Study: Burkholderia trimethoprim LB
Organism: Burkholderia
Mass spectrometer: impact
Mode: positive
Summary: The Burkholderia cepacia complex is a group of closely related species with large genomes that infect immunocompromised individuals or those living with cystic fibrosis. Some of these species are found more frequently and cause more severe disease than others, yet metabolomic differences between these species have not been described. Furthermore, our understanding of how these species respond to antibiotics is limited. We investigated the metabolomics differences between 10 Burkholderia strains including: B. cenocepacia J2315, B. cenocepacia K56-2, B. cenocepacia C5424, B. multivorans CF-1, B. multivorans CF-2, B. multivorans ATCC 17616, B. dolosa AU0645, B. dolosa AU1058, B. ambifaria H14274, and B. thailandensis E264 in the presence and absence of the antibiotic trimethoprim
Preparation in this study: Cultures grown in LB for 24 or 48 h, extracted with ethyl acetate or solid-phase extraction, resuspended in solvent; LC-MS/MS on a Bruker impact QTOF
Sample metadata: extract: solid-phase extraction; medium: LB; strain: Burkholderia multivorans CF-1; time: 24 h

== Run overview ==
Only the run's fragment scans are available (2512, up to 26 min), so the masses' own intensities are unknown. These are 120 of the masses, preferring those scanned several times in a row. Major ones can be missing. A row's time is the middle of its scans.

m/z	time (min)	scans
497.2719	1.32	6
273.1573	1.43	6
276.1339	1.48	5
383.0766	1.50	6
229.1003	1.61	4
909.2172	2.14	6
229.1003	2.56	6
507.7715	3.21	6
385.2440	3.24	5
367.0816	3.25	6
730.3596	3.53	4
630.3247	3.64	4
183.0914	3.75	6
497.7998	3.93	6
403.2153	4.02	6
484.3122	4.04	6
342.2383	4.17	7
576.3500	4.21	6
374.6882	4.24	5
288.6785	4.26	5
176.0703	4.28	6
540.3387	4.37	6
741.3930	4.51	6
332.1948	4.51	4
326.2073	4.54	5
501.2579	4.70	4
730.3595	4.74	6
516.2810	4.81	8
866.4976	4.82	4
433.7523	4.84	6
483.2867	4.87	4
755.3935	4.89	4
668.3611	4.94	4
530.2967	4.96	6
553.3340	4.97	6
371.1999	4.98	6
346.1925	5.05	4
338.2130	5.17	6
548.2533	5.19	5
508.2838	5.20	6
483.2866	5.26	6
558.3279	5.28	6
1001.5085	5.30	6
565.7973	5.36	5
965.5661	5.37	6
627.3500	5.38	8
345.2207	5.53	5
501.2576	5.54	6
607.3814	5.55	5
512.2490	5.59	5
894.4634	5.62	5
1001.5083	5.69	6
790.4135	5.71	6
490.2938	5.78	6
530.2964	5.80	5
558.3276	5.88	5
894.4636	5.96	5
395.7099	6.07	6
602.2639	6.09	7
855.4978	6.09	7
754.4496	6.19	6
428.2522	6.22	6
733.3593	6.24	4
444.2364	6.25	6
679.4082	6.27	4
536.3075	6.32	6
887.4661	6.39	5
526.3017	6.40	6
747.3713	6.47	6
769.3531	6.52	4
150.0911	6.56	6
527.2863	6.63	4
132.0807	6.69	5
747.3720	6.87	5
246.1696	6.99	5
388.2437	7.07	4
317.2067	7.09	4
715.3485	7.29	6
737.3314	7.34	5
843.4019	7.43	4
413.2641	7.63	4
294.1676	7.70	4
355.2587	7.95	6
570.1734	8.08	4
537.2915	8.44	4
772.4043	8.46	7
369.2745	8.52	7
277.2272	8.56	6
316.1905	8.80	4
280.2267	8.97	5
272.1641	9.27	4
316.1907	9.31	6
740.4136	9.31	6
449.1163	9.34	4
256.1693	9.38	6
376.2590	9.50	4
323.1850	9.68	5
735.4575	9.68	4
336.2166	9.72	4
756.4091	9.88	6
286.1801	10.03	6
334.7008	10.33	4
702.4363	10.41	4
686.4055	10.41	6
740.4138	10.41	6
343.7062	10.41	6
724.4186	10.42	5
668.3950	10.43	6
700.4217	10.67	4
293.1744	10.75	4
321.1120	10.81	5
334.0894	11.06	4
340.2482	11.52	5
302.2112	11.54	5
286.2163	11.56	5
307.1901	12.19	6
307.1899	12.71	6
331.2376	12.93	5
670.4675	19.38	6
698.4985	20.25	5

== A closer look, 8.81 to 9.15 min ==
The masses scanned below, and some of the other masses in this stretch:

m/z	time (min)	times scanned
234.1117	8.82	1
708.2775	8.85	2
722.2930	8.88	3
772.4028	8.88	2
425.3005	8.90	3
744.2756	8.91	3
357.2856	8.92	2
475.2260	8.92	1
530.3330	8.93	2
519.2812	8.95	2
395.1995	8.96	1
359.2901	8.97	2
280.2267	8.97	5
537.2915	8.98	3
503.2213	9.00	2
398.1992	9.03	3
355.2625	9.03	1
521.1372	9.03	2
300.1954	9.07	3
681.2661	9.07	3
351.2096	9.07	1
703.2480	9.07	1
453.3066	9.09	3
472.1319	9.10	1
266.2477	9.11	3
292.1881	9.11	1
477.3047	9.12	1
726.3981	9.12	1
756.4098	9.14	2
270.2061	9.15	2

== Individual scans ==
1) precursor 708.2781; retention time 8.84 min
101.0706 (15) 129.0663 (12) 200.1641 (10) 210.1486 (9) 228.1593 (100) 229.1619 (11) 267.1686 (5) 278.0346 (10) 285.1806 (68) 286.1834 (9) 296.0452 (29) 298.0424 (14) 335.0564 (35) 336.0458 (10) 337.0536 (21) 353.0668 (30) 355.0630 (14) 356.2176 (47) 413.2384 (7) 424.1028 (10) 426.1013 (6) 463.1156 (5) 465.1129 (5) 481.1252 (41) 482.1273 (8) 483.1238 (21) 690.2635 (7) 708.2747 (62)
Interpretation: By mass alone: 129.0663 C5H9N2O2+, 101.0706 C4H9N2O+. Candidate ion formulas, none certain: C33H46N3O12S+, score 0.25.

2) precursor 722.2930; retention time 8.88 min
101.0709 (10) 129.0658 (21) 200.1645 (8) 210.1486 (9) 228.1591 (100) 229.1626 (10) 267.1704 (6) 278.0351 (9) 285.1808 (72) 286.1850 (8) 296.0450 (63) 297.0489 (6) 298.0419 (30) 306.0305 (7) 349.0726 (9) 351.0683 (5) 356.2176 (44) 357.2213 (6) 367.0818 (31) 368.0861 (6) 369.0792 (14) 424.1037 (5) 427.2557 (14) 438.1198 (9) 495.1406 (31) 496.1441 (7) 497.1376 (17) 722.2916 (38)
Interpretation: By mass alone: 129.0658 C5H9N2O2+, 101.0709 C4H9N2O+.

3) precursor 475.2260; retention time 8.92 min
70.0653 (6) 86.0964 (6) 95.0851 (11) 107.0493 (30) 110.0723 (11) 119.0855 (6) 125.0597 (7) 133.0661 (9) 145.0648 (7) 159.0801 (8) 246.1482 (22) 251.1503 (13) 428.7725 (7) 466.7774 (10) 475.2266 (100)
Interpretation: By mass alone: 125.0597 C7H9O2+, 119.0855 C9H11+, 107.0493 C7H7O+, 95.0851 C7H11+, 86.0964 C5H12N+, 70.0653 C4H8N+. Commonly read as 86.0964 (leucine or isoleucine immonium), 70.0653 (proline immonium), though other structures fit.

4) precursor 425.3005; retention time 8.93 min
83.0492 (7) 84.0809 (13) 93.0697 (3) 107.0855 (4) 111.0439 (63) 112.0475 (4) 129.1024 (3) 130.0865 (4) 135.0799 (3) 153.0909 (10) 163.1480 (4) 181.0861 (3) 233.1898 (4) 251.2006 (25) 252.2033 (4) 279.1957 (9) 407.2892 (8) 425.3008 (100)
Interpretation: Ion formula probably C23H41N2O5+.
Assigned peaks:
- 83.0492: C5H7O+
- 84.0809: C5H10N+
- 93.0697: C7H9+
- 107.0855: C8H11+
- 111.0439: C6H7O2+
- 129.1024: C6H13N2O+
- 130.0865: C6H12NO2+
- 135.0799: C9H11O+
- 153.0909: C9H13O2+
- 163.1480: C12H19+
- 181.0861: C10H13O3+
- 233.1898: C16H25O+
- 251.2006: C16H27O2+
- 279.1957: C17H27O3+
- 407.2892: C23H39N2O4+ (H2O lost)
- 425.3008: C23H41N2O5+ (precursor)

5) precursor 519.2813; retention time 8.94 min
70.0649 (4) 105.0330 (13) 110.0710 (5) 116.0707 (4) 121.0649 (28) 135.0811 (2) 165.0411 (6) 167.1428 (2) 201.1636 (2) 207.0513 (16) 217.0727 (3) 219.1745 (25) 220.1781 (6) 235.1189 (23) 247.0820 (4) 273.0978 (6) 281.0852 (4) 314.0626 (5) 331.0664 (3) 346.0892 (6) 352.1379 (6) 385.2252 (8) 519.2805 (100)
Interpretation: Ion formula probably C26H39N4O7+. This ion alone may not settle the call.
Assigned peaks:
- 70.0649: C4H8N+
- 105.0330: C7H5O+
- 110.0710: C5H8N3+
- 116.0707: C5H10NO2+
- 121.0649: C8H9O+
- 135.0811: C9H11O+
- 165.0411: C6H5N4O2+
- 167.1428: C11H19O+
- 201.1636: C15H21+
- 207.0513: C8H7N4O3+
- 217.0727: C10H9N4O2+
- 219.1745: C15H23O+
- 235.1189: C11H15N4O2+
- 273.0978: C13H13N4O3+
- 352.1379: C17H22NO7+
- 385.2252: C23H31NO4+•
- 519.2805: C26H39N4O7+ (precursor)

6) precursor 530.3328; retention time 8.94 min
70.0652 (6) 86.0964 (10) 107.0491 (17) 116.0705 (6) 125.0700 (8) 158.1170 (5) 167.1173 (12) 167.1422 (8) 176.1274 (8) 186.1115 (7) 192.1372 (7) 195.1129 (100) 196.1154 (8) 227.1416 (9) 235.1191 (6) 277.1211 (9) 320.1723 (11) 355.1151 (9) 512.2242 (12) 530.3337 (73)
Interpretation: By mass alone: 116.0705 C5H10NO2+, 107.0491 C7H7O+, 86.0964 C5H12N+, 70.0652 C4H8N+.

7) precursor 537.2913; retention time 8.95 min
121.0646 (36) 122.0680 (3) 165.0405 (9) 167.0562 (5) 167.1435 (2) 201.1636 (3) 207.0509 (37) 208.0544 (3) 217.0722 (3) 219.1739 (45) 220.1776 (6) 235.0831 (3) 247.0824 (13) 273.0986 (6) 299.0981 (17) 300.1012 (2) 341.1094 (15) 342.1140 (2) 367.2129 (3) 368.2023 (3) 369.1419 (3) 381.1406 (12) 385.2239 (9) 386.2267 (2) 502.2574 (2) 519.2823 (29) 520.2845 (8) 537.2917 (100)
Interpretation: Likely formula C26H40N4O8 ([M+H]+, ion C26H41N4O8+).
Assigned peaks:
- 121.0646: C8H9O+
- 165.0405: C6H5N4O2+
- 167.0562: C6H7N4O2+
- 167.1435: C11H19O+
- 201.1636: C15H21+
- 207.0509: C8H7N4O3+
- 217.0722: C10H9N4O2+
- 219.1739: C15H23O+
- 235.0831: C10H11N4O3+
- 247.0824: C11H11N4O3+
- 273.0986: C13H13N4O3+
- 299.0981: C11H15N4O6+
- 341.1094: C13H17N4O7+
- 368.2023: C14H30N3O8+
- 381.1406: C16H21N4O7+
- 385.2239: C21H29N4O3+
- 519.2823: C26H39N4O7+ (H2O lost)
- 537.2917: C26H41N4O8+ (precursor)

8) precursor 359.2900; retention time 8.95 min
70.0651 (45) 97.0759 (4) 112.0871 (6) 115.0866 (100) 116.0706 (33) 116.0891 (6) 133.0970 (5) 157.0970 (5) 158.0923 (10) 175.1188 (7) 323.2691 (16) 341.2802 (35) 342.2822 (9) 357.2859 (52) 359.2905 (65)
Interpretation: [M+H]+ of C19H38N2O4; probably 3-hydroxytetradecanoyl ornithine, CCCCCCCCCCCC(O)CC(=O)NC(CCCN)C(=O)O or a near isomer. Class: Carboxylic acids and derivatives.
Assigned peaks:
- 70.0651: C4H8N+
- 97.0759: C5H9N2+
- 115.0866: C5H11N2O+
- 116.0706: C5H10NO2+
- 133.0970: C5H13N2O2+
- 157.0970: C7H13N2O2+
- 323.2691: C19H35N2O2+ (2 H2O lost)
- 341.2802: C19H37N2O3+ (H2O lost)

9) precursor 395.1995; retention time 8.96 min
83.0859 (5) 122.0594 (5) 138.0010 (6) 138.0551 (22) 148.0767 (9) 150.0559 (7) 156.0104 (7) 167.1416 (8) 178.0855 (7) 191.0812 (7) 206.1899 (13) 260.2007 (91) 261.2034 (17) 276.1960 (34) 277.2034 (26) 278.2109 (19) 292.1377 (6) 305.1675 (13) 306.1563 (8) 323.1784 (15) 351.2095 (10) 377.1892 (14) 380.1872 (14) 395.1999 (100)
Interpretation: Mass differences fit H2O to 377.1892, CO2 to 351.2095. Candidate ion formulas, none certain: C20H31N2O4S+, score 0.75. The first would be C20H30N2O4S as [M+H]+. Assuming C20H31N2O4S+: assigned product ions: 377.1892 C20H29N2O3S+, 351.2095 C19H31N2O2S+, 323.1784 C17H27N2O2S+, 305.1675 C17H25N2OS+, 278.2109 C17H28NO2+, 276.1960 C17H26NO2+, 260.2007 C17H26NO+, 206.1899 C14H24N+, 191.0812 C10H11N2O2+, 178.0855 C10H12NO2+, 156.0104 C6H6NO2S+, 138.0551 C7H8NO2+, 138.0010 C6H4NOS+, 122.0594 C7H8NO+, 83.0859 C6H11+.

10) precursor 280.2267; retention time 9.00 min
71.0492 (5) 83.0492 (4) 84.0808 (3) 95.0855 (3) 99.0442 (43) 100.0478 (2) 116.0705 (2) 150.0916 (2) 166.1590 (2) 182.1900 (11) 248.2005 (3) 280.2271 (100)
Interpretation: The ion is C17H30NO2+.
Assigned peaks:
- 71.0492: C4H7O+
- 83.0492: C5H7O+
- 84.0808: C5H10N+
- 95.0855: C7H11+
- 99.0442: C5H7O2+
- 116.0705: C5H10NO2+
- 150.0916: C9H12NO+
- 166.1590: C11H20N+
- 182.1900: C12H24N+ (C5H6O2 lost)
- 248.2005: C16H26NO+ (CH4O lost)
- 280.2271: C17H30NO2+ (precursor)

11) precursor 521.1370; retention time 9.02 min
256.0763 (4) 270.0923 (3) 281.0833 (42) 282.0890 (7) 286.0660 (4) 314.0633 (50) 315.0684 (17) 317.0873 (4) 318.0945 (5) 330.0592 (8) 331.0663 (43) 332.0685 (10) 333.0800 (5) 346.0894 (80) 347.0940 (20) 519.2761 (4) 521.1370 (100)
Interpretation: Candidate ion formulas, none certain: C27H25N2O7S+, score 0.28.

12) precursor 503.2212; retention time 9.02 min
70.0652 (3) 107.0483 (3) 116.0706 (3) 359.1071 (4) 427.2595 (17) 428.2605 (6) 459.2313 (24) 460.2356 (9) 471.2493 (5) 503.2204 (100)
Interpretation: Mass differences fit CO2 to 459.2313. By mass alone: 116.0706 C5H10NO2+, 70.0652 C4H8N+.

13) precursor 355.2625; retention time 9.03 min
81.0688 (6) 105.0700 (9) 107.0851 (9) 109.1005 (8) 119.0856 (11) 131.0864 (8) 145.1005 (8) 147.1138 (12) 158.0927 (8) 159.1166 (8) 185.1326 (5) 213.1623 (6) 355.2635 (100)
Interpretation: The ion is C24H35O2+. Class: Steroids and steroid derivatives.
Assigned peaks:
- 105.0700: C8H9+
- 107.0851: C8H11+
- 109.1005: C8H13+
- 119.0856: C9H11+
- 131.0864: C10H11+
- 145.1005: C11H13+
- 159.1166: C12H15+
- 185.1326: C14H17+
- 355.2635: C24H35O2+ (precursor)
Candidates for C24H38O4 [M+H-2H2O]+, with the chance of each:
- 18% Apocholic acid, CC(CCC(=O)O)C1CCC2=C3CCC4CC(O)CCC4(C)C3CC(O)C21C
- 6% 7alpha,12alpha-Dihydroxy-5beta-chol-3-en-24-oic Acid, CC(CCC(=O)O)C1CCC2C3C(O)CC4C=CCCC4(C)C3CC(O)C12C
- 4% CC(CCC(=O)O)=C1CCC2C3C(O)CC4CC(O)CCC4(C)C3CCC12C
- 72% not listed

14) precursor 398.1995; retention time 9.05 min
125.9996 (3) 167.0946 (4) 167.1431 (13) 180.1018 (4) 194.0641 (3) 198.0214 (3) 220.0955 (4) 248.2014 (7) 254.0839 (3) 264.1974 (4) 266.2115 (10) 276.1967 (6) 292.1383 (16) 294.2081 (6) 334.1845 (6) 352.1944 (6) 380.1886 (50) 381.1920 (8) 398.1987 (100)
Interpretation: Likely formula C20H31NO5S ([M+H]+, ion C20H32NO5S+).
Assigned peaks:
- 167.1431: C11H19O+
- 180.1018: C10H14NO2+
- 194.0641: C10H12NOS+
- 198.0214: C8H8NO3S+
- 248.2014: C16H26NO+
- 254.0839: C12H16NO3S+
- 266.2115: C16H28NO2+
- 276.1967: C17H26NO2+
- 334.1845: C19H28NO2S+ (CH2O2 + H2O lost)
- 352.1944: C19H30NO3S+ (CH2O2 lost)
- 380.1886: C20H30NO4S+ (H2O lost)
- 398.1987: C20H32NO5S+ (precursor)

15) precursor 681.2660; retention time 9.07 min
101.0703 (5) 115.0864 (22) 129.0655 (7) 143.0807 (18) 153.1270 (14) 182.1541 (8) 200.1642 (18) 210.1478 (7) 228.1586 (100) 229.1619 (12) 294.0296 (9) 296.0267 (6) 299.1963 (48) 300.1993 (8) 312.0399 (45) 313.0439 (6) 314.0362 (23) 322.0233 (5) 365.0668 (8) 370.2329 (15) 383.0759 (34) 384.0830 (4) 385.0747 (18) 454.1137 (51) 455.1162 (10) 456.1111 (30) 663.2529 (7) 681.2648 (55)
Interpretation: By mass alone: 153.1270 C10H17O+, 129.0655 C5H9N2O2+, 115.0864 C5H11N2O+, 101.0703 C4H9N2O+.

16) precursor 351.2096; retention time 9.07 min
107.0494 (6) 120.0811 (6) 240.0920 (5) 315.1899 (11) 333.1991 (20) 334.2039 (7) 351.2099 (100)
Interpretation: Mass differences fit H2O to 333.1991. By mass alone: 120.0811 C8H10N+, 107.0494 C7H7O+. Commonly read as 120.0811 (phenylalanine immonium), though other structures fit.

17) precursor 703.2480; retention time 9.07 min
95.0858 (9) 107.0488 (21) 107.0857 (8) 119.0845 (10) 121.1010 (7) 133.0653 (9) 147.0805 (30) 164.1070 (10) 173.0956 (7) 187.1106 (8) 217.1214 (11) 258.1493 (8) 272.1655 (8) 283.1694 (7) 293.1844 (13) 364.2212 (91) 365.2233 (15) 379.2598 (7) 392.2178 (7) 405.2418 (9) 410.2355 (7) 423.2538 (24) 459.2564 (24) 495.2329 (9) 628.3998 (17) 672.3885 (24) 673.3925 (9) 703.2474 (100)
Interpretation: By mass alone: 164.1070 C10H14NO+, 121.1010 C9H13+, 107.0857 C8H11+, 107.0488 C7H7O+, 95.0858 C7H11+.

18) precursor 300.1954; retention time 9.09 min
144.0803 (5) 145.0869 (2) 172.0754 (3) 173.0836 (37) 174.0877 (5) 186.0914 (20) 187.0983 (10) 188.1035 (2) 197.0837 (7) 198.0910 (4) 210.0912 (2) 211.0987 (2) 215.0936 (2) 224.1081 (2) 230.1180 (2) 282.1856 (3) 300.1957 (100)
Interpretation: Level 3: related to the [M+H]+ ion of HMHQ, CCCCCCCc1nc2ccccc2c(O)c1C, with +C2H2O (+42.0106 Da). (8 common, 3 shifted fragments) That gives C19H25NO2 ([M+H]+). The scaffold is a hypothesis.
Assigned peaks:
- 144.0803: C10H10N+
- 172.0754: C11H10NO+
- 173.0836: C11H11NO+•
- 186.0914: C12H12NO+
- 187.0983: C12H13NO+•
- 300.1957: C19H26NO2+ (precursor)

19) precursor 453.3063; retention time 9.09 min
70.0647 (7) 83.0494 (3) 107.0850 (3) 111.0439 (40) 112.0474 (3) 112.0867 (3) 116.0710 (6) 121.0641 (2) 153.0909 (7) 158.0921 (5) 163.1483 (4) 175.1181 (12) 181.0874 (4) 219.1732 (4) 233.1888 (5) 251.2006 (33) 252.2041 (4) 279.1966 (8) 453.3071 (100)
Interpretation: By mass alone: 163.1483 C12H19+, 158.0921 C6H12N3O2+, 116.0710 C5H10NO2+, 112.0867 C5H10N3+, 111.0439 C6H7O2+, 107.0850 C8H11+, 83.0494 C5H7O+, 70.0647 C4H8N+. Commonly read as 70.0647 (proline immonium), though other structures fit.

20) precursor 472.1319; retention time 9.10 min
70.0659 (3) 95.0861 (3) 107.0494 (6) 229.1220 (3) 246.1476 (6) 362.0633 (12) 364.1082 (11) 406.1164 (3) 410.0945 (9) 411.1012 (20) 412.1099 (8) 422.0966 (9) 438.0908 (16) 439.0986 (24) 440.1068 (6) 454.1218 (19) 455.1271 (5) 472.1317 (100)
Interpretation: The ion is best explained as C21H17F3N7O3+.
Assigned peaks:
- 70.0659: C4H8N+
- 95.0861: C7H11+
- 362.0633: C19H7F3N5+
- 410.0945: C19H12F2N6O3+•
- 411.1012: C19H13F2N6O3+ (C2H4FN lost)
- 412.1099: C19H14F2N6O3+•
- 422.0966: C20H11F3N7O+
- 438.0908: C20H11F3N7O2+
- 439.0986: C20H12F3N7O2+•
- 440.1068: C20H13F3N7O2+ (CH4O lost)
- 454.1218: C21H15F3N7O2+ (H2O lost)
- 472.1317: C21H17F3N7O3+ (precursor)

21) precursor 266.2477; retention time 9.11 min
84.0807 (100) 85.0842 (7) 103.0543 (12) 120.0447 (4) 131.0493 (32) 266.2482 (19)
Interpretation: The ion is C17H32NO+. This scan alone may not settle the call.
Assigned peaks:
- 84.0807: C5H10N+
- 103.0543: C8H7+
- 266.2482: C17H32NO+ (precursor)

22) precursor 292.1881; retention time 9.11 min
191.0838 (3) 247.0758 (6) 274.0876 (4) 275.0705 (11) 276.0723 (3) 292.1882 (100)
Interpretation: The ion is C15H27NNaO3+. This ion alone may not settle the call.

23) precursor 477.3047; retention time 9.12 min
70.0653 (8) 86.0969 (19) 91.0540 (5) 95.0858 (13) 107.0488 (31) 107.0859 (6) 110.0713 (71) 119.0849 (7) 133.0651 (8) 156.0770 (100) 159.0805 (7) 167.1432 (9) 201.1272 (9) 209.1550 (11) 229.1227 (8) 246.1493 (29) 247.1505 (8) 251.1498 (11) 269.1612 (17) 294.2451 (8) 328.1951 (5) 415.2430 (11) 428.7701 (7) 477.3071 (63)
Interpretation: By mass alone: 167.1432 C11H19O+, 156.0770 C6H10N3O2+, 119.0849 C9H11+, 110.0713 C5H8N3+, 107.0859 C8H11+, 107.0488 C7H7O+, 95.0858 C7H11+, 91.0540 C7H7+, 86.0969 C5H12N+, 70.0653 C4H8N+. Commonly read as 110.0713 (histidine immonium), 86.0969 (leucine or isoleucine immonium), though other structures fit.

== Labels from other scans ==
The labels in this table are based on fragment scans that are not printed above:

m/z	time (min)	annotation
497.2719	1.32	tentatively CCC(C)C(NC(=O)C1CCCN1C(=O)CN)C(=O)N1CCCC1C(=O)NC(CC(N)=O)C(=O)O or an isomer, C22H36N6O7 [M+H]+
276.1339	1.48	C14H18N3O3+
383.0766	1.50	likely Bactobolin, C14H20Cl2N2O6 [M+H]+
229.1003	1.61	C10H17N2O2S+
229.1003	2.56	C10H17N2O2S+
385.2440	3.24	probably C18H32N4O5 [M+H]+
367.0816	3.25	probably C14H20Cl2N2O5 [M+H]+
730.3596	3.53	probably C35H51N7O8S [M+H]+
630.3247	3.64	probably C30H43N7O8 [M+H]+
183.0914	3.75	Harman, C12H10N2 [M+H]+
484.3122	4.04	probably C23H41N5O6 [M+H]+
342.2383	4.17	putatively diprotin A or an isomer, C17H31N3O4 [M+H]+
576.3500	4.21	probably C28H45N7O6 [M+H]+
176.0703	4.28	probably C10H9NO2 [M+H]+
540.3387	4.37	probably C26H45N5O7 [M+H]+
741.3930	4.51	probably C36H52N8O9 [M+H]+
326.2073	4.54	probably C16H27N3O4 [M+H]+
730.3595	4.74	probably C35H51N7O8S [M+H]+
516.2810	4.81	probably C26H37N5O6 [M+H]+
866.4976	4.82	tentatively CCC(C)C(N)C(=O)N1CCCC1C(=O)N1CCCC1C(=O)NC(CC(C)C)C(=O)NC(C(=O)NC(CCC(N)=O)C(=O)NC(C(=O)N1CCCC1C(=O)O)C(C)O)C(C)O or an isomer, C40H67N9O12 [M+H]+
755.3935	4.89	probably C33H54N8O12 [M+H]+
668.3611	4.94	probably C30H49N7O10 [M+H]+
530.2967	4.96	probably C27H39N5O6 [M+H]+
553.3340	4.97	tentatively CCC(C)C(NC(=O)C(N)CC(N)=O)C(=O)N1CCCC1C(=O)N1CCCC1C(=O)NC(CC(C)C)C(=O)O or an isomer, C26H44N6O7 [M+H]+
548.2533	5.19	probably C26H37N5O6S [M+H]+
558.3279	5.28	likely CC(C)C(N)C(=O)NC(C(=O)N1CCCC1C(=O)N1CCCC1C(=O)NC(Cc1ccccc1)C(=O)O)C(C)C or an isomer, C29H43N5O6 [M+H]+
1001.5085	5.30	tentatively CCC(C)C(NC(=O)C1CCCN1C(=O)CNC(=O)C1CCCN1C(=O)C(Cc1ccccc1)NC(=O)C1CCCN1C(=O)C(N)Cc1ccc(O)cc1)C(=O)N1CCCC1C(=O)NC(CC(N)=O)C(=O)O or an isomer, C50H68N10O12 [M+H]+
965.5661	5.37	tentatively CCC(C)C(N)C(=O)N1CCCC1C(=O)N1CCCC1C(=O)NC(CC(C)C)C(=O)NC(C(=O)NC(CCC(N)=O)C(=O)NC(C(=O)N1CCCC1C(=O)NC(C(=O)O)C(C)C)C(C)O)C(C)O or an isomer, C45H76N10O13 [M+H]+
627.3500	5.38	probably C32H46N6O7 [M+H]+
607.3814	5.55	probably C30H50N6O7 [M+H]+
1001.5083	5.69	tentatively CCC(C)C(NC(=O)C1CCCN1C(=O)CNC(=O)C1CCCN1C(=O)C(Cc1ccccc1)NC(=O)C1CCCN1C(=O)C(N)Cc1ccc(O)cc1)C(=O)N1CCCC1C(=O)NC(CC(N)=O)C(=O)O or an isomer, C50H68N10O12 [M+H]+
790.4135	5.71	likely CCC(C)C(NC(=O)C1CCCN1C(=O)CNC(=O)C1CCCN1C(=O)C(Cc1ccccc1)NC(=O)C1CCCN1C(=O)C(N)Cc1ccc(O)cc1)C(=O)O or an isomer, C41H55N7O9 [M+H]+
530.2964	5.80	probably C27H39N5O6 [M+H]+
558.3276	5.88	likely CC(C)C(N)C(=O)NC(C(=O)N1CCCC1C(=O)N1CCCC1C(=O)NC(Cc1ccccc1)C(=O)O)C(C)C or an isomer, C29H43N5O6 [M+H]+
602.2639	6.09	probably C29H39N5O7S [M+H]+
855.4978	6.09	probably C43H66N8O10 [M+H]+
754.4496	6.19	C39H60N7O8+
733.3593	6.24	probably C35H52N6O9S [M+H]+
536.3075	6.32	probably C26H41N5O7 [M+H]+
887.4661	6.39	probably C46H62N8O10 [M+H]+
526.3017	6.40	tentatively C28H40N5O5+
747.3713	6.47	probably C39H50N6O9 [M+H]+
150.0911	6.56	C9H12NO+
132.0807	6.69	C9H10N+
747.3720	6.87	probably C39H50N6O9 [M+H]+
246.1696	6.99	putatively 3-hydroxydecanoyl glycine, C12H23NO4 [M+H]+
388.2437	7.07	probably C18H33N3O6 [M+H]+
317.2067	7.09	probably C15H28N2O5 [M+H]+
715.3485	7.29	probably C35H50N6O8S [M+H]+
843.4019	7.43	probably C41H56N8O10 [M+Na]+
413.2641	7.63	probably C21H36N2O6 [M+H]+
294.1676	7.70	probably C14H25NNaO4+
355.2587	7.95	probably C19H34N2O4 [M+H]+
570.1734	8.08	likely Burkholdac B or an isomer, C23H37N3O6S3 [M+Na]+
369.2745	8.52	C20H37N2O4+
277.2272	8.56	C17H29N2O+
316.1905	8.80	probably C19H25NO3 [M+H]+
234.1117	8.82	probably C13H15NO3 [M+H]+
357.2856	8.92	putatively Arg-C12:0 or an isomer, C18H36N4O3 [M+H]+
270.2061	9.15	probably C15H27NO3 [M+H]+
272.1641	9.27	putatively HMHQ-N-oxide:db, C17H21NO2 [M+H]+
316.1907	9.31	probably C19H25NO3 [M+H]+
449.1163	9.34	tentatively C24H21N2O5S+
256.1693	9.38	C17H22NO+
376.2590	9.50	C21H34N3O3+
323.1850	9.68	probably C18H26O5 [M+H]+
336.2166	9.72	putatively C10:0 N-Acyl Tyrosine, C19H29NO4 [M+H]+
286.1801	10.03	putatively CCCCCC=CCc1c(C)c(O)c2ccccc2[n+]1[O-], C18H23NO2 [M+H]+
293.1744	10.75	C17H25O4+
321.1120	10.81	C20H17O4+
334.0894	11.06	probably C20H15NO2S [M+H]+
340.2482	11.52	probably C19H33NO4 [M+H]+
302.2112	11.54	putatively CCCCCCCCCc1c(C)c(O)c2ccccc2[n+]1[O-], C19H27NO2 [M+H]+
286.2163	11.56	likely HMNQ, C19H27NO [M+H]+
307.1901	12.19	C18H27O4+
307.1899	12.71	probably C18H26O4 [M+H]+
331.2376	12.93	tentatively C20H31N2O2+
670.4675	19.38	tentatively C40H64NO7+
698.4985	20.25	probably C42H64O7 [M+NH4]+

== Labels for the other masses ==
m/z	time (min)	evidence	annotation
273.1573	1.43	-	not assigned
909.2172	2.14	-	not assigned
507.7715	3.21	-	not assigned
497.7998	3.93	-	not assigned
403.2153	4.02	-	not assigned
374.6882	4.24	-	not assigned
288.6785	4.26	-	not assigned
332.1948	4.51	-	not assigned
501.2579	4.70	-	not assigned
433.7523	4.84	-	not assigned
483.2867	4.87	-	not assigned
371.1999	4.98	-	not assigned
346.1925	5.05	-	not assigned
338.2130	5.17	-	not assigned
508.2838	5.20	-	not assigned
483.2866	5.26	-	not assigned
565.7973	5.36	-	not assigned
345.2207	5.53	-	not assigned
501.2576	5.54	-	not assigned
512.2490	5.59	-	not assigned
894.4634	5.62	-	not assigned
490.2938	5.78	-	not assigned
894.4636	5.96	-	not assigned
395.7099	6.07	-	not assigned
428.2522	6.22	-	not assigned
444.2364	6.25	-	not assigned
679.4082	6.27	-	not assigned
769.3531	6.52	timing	probably [M+Na]+ of the molecule that gives 747.3713 (C39H50N6O9)
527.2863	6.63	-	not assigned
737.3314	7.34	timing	probably [M+Na]+ of the molecule that gives 715.3485 (C35H50N6O8S)
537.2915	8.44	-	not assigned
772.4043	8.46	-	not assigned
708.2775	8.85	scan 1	not assigned
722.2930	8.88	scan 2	not assigned
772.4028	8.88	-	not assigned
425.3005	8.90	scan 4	tentatively C23H41N2O5+
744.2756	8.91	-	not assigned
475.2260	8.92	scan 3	not assigned
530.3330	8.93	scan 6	not assigned
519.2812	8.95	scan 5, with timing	probably [M+H-H2O]+ of the molecule that gives 537.2915 (C26H40N4O8)
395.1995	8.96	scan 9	not assigned
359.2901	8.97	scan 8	likely 3-hydroxytetradecanoyl ornithine or an isomer, C19H38N2O4 [M+H]+
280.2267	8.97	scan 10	C17H30NO2+
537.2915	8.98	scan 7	probably C26H40N4O8 [M+H]+
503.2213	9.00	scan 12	not assigned
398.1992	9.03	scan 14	probably C20H31NO5S [M+H]+
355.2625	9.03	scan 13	C24H35O2+
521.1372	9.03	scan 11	not assigned
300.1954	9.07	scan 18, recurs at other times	probably C19H25NO2 [M+H]+ (perhaps background, or a peak's tail)
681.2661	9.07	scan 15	not assigned
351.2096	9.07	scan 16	not assigned
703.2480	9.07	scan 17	not assigned
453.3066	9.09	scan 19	not assigned
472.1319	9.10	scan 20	C21H17F3N7O3+
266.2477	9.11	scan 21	probably C17H32NO+
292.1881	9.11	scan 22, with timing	probably [M+Na]+ of the molecule that gives 270.2061 (C15H27NO3)
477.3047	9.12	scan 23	not assigned
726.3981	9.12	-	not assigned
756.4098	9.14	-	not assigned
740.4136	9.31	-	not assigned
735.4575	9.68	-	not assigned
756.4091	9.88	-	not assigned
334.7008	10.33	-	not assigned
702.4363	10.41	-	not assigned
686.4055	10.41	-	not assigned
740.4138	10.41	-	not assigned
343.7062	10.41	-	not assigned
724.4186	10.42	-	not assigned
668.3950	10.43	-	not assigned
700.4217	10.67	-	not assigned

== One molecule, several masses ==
- At 6.47 min, 2 masses probably come from one molecule, C39H50N6O9: 747.3713 [M+H]+ and 769.3531 [M+Na]+.
- At 7.29 min, 2 masses probably come from one molecule, C35H50N6O8S: 715.3485 [M+H]+ and 737.3314 [M+Na]+.
- At 8.98 min, 2 masses probably come from one molecule, C26H40N4O8: 537.2915 [M+H]+ and 519.2812 [M+H-H2O]+.
- At 9.15 min, 2 masses probably come from one molecule, C15H27NO3: 270.2061 [M+H]+ and 292.1881 [M+Na]+.